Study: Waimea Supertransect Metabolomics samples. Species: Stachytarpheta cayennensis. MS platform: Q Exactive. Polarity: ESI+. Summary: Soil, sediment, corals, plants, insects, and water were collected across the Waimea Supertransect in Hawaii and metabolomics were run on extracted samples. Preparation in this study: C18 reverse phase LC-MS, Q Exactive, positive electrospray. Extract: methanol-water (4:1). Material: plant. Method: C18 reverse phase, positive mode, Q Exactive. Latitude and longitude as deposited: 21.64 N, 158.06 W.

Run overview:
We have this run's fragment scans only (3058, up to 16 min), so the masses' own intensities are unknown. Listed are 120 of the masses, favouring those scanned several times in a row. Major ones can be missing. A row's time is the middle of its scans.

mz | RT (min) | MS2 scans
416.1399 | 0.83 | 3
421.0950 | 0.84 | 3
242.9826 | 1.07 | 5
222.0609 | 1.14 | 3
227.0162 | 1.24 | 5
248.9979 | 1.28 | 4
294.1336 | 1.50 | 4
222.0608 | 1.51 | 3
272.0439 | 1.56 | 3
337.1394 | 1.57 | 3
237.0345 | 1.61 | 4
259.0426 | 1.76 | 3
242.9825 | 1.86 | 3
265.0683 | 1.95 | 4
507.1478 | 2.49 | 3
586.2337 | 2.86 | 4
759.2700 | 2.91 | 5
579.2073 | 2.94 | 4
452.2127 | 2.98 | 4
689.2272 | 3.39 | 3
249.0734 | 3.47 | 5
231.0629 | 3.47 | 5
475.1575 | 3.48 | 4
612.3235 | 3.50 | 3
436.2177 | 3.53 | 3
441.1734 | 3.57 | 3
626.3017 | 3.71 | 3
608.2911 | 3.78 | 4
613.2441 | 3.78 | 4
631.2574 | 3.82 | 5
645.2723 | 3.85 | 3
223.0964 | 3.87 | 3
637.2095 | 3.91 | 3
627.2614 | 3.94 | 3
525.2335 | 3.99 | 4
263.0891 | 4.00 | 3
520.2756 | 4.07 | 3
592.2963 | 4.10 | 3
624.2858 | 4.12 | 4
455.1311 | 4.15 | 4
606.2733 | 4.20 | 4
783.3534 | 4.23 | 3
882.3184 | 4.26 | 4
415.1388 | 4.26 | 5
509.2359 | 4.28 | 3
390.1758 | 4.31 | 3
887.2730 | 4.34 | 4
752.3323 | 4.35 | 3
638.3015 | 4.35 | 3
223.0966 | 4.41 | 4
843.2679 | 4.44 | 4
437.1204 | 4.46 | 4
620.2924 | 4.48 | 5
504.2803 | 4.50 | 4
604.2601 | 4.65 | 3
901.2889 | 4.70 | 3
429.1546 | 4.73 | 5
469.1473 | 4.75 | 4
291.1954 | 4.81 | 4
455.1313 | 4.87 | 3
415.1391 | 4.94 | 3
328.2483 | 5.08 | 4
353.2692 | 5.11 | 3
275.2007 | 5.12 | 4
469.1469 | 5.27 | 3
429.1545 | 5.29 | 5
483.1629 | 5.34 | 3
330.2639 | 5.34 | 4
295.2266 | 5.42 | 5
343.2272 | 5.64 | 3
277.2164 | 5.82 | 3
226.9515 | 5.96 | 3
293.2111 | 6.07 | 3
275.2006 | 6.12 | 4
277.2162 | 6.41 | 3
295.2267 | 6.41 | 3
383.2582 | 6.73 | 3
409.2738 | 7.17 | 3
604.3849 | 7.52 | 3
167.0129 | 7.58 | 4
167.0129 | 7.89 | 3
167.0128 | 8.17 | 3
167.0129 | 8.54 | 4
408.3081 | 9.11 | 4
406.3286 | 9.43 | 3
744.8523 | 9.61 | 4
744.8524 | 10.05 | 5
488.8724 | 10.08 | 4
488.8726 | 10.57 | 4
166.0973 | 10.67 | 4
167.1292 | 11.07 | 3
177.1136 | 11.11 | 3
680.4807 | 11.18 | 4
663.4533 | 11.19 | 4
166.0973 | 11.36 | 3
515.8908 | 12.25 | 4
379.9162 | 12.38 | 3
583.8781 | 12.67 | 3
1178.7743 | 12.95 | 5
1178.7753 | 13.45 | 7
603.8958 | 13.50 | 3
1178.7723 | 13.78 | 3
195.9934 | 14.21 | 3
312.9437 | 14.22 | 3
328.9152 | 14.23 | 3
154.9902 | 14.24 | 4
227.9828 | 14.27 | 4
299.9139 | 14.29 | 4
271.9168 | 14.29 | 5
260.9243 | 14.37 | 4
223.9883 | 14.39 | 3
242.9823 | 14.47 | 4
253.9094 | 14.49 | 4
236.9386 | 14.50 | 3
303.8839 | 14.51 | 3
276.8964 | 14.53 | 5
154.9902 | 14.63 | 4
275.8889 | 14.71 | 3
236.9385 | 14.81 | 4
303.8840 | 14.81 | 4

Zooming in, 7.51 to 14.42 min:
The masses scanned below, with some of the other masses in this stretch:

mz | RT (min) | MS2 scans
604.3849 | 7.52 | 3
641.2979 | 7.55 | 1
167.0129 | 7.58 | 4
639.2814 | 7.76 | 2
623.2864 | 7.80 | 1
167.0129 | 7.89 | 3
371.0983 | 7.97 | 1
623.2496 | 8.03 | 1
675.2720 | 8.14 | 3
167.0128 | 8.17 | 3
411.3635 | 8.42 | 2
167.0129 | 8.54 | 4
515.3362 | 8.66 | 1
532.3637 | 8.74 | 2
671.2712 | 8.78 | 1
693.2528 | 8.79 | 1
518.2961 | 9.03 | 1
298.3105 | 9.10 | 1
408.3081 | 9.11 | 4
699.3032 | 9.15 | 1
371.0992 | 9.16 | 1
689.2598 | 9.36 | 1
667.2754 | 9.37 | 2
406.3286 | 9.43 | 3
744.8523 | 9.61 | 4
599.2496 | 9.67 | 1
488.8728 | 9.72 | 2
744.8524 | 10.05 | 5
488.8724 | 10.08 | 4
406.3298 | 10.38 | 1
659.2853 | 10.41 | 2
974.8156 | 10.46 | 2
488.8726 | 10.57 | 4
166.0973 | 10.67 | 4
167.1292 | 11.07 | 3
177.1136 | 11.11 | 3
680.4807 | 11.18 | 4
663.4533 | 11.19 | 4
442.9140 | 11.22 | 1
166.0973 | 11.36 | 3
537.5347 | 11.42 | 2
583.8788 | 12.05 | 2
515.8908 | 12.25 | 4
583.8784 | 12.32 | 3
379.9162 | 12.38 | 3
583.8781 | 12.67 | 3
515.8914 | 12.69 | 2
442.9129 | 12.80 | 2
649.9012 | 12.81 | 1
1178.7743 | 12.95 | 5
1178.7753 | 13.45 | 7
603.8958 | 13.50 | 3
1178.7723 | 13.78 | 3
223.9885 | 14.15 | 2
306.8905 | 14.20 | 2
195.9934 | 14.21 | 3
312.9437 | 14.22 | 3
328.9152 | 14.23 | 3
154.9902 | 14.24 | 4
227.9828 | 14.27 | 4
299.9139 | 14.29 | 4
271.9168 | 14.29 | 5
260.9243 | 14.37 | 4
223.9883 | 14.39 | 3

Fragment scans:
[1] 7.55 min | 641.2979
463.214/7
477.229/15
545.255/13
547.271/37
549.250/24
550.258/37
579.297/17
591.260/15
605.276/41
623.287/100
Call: Ion C36H41N4O7+, likely [M+H]+ of C36H40N4O7; structure open.
Annotated peaks: 549.250 C33H33N4O4+ (loss of C3H8O3); 550.258 C30H36N3O7+ (loss of C6H5N); 579.297 C35H39N4O4+ (loss of CH2O3); 591.260 C35H35N4O5+; 605.276 C36H37N4O5+ (loss of 2 H2O); 623.287 C36H39N4O6+ (loss of H2O)

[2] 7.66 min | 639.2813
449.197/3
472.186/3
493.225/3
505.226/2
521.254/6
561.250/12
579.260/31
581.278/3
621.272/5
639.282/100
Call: Ion C36H39N4O7+, likely [M+H]+ of C36H38N4O7; structure open. Likely class: Tetrapyrroles and derivatives.
Annotated peaks: 493.225 C30H29N4O3+ (loss of C6H10O4); 561.250 C34H33N4O4+ (loss of C2H6O3); 579.260 C34H35N4O5+ (loss of C2H4O2); 581.278 C34H37N4O5+ (loss of C2H2O2); 621.272 C36H37N4O6+ (loss of H2O); 639.282 C36H39N4O7+ precursor

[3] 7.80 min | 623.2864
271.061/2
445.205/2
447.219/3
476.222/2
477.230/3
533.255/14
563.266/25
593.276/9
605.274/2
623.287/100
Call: Ion C36H39N4O6+, likely [M+H]+ of C36H38N4O6; structure open. Likely class: Tetrapyrroles and derivatives.
Annotated peaks: 271.061 C15H11O5+; 477.230 C30H29N4O2+ (loss of C6H10O4); 533.255 C33H33N4O3+ (loss of C3H6O3); 563.266 C34H35N4O4+ (loss of C2H4O2); 593.276 C35H37N4O5+ (loss of CH2O); 623.287 C36H39N4O6+ precursor

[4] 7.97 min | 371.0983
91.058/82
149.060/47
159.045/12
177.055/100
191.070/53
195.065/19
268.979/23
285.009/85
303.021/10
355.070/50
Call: Reads as metal adduct ion.

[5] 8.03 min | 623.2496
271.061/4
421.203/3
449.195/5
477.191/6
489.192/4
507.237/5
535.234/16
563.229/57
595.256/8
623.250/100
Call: Neutral losses: CO to 595.256, C2H4O2 to 563.229. Ranked ion formulas (unconfirmed): C35H35N4O7+ 0.09.

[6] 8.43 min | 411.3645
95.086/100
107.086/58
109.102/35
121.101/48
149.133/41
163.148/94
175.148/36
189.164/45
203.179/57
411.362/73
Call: By mass alone: 163.148 C12H19+, 149.133 C11H17+, 121.101 C9H13+, 109.102 C8H13+, 107.086 C8H11+, 95.086 C7H11+. Ranked ion formulas (unconfirmed): C26H51OS+ 0.31.

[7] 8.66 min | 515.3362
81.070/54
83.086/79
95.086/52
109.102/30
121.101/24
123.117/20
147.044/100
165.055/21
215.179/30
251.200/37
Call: Ion C31H47O6+, likely [M+H]+ of C31H46O6; structure open.
Annotated peaks: 81.070 C6H9+; 83.086 C6H11+; 95.086 C7H11+; 109.102 C8H13+; 121.101 C9H13+; 123.117 C9H15+; 147.044 C9H7O2+; 165.055 C9H9O3+; 215.179 C16H23+; 251.200 C16H27O2+

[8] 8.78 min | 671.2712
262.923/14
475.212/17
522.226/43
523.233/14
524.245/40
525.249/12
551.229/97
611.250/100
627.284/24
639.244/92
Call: Best ion formula, uncertain: C36H39N4O9+.
Annotated peaks: 475.212 C29H31O6+ (loss of C7H8N4O3); 522.226 C28H32N3O7+ (loss of C8H7NO2); 523.233 C30H35O8+ (loss of C6H4N4O); 524.245 C33H34NO5+ (loss of C3H5N3O4); 611.250 C34H35N4O7+ (loss of C2H4O2); 627.284 C35H39N4O7+ (loss of CO2); 639.244 C35H35N4O8+ (loss of CH4O)

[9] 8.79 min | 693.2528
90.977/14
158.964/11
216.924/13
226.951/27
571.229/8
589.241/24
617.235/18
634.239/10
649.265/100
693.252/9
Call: Best ion formula, uncertain: C36H38N4NaO9+. This ion alone may not settle the call.

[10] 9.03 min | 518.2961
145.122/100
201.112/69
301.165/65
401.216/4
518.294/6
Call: Best ion formula, uncertain: C25H44NO10+.
Annotated peaks: 145.122 C8H17O2+; 201.112 C10H17O4+; 301.165 C15H25O6+; 518.294 C25H44NO10+ precursor
Possible structures for C25H40O10 [M+NH4]+ (probability): 0.16 CC(C)C1OC(=O)C(C(C)C)OC(=O)C(C(C)C)OC(=O)C(C(C)C)OC(=O)C(C(C)C)OC1=O (in silico); 0.84 something else

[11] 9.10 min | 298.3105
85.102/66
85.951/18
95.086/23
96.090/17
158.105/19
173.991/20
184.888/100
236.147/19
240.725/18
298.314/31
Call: The ion is C19H40NO+.

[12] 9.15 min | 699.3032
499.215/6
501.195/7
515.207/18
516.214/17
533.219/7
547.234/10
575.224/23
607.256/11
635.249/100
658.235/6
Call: Ion C38H43N4O9+, likely [M+H]+ of C38H42N4O9; structure open.

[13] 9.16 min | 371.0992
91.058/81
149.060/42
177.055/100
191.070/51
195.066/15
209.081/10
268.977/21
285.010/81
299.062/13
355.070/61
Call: Reads as metal adduct ion.

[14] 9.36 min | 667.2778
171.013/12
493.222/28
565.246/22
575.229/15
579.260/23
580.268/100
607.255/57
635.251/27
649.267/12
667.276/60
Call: Ion C37H39N4O8+, likely [M+H]+ of C37H38N4O8; structure open.
Annotated peaks: 565.246 C33H33N4O5+ (loss of C4H6O3); 575.229 C34H31N4O5+ (loss of C3H8O3); 579.260 C34H35N4O5+ (loss of C3H4O3); 607.255 C35H35N4O6+ (loss of C2H4O2); 635.251 C36H35N4O7+ (loss of CH4O); 649.267 C37H37N4O7+ (loss of H2O); 667.276 C37H39N4O8+ precursor

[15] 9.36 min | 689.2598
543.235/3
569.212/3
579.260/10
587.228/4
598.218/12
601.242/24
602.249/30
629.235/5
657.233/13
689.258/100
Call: Elutes with scan 14, and together they fit one molecule, C37H38N4O8, as [M+H]+ there and [M+Na]+ here. The ion is then C37H38N4NaO8+.
Annotated peaks: 587.228 C33H32N4NaO5+ (loss of C4H6O3); 601.242 C34H34N4NaO5+ (loss of C3H4O3); 657.233 C36H34N4NaO7+ (loss of CH4O); 689.258 C37H38N4NaO8+ precursor

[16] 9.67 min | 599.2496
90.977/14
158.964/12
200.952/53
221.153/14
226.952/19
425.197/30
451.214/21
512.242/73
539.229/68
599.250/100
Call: Best ion formula, uncertain: C33H35N4O7+. This spectrum alone may not be enough to confirm it.

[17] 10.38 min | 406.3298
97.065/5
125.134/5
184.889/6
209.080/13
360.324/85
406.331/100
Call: Best ion formula, uncertain: C23H45NNaO3+.
Annotated peaks: 97.065 C6H9O+; 360.324 C22H43NNaO+ (loss of CH2O2); 406.331 C23H45NNaO3+ precursor
Possible structures for C23H45NO3 [M+Na]+ (probability): 0.11 Serinolamide A, CCCCCCCCCCCCCC=CCCC(=O)N(C)C(CO)COC; 0.89 something else

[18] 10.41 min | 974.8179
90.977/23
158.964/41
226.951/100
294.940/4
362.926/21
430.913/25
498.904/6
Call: Reads as salt cluster ion.

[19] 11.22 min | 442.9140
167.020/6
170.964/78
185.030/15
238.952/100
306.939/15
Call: Reads as inorganic or metal-containing ion.

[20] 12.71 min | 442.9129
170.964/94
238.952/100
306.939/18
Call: Reads as inorganic or metal-containing ion.

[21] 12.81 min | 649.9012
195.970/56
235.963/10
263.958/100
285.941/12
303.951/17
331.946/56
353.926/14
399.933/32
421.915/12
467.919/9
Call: Reads as inorganic or metal-containing ion.

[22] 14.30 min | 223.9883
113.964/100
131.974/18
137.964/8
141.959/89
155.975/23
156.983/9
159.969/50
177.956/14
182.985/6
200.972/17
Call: Reads as inorganic or metal-containing ion.

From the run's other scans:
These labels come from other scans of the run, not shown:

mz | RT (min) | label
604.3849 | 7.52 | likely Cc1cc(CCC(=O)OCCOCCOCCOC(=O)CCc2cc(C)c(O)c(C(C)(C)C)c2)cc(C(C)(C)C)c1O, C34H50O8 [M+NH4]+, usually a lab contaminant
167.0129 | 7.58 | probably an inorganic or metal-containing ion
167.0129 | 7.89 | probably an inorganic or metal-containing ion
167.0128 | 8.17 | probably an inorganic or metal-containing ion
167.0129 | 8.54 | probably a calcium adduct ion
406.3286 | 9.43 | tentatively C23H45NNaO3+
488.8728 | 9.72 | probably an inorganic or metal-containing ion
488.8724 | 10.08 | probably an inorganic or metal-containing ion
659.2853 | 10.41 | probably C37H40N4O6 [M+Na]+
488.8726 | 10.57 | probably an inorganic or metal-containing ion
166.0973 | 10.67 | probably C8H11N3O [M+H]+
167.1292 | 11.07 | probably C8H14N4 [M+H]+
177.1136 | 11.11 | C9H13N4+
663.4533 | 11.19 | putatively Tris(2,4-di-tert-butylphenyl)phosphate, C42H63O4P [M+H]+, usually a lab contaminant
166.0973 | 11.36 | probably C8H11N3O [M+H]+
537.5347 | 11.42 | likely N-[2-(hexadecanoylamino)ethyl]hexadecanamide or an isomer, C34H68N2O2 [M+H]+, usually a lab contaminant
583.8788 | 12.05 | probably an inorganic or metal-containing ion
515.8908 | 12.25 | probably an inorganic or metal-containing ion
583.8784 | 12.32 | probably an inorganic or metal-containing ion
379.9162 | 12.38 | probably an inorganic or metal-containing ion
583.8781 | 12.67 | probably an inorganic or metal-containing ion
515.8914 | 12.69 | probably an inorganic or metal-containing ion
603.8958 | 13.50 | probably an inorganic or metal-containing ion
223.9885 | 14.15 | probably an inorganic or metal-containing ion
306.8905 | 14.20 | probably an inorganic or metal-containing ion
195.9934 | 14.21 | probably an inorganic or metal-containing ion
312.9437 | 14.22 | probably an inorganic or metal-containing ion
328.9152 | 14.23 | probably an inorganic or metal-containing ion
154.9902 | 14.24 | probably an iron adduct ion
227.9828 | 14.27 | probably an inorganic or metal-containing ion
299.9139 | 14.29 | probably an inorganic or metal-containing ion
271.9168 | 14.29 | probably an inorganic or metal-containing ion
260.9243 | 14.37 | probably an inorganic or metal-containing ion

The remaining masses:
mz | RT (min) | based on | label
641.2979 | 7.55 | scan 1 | probably C36H40N4O7 [M+H]+
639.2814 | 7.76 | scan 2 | probably C36H38N4O7 [M+H]+
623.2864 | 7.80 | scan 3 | probably C36H38N4O6 [M+H]+
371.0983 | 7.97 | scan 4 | probably a metal adduct ion
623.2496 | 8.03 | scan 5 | unlabelled
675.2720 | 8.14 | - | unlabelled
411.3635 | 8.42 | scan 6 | unlabelled
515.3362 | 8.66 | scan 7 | probably C31H46O6 [M+H]+
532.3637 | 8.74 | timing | probably [M+NH4]+ of the molecule that gives 515.3362 (C31H46O6)
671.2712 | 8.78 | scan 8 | tentatively C36H39N4O9+
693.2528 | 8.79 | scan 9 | tentatively C36H38N4NaO9+
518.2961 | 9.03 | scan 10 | tentatively C25H44NO10+
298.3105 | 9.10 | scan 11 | probably C19H40NO+
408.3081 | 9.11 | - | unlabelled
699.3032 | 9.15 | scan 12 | probably C38H42N4O9 [M+H]+
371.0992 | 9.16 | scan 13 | probably a metal adduct ion
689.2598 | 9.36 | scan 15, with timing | probably [M+Na]+ of the molecule that gives 667.2754 (C37H38N4O8)
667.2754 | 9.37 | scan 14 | probably C37H38N4O8 [M+H]+
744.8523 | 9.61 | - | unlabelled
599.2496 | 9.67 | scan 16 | tentatively C33H35N4O7+
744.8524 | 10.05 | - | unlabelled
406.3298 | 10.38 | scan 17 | tentatively C23H45NNaO3+
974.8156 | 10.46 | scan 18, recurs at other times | probably a salt cluster ion (perhaps background, or a peak's tail)
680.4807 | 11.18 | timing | probably [M+NH4]+ of the molecule that gives 663.4533 (putatively Tris(2,4-di-tert-butylphenyl)phosphate), usually a lab contaminant
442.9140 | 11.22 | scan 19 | probably an inorganic or metal-containing ion
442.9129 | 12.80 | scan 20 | probably an inorganic or metal-containing ion
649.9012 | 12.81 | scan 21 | probably an inorganic or metal-containing ion
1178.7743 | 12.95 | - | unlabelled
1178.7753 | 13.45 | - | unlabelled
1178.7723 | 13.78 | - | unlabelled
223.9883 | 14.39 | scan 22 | probably an inorganic or metal-containing ion

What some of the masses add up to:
- At 8.66 min, 2 masses probably come from one molecule, C31H46O6: 515.3362 [M+H]+ and 532.3637 [M+NH4]+.
- At 9.37 min, 2 masses probably come from one molecule, C37H38N4O8: 667.2754 [M+H]+ and 689.2598 [M+Na]+.
- At 11.19 min, 2 masses probably come from one molecule, putatively Tris(2,4-di-tert-butylphenyl)phosphate (C42H63O4P), usually a lab contaminant: 663.4533 [M+H]+ and 680.4807 [M+NH4]+.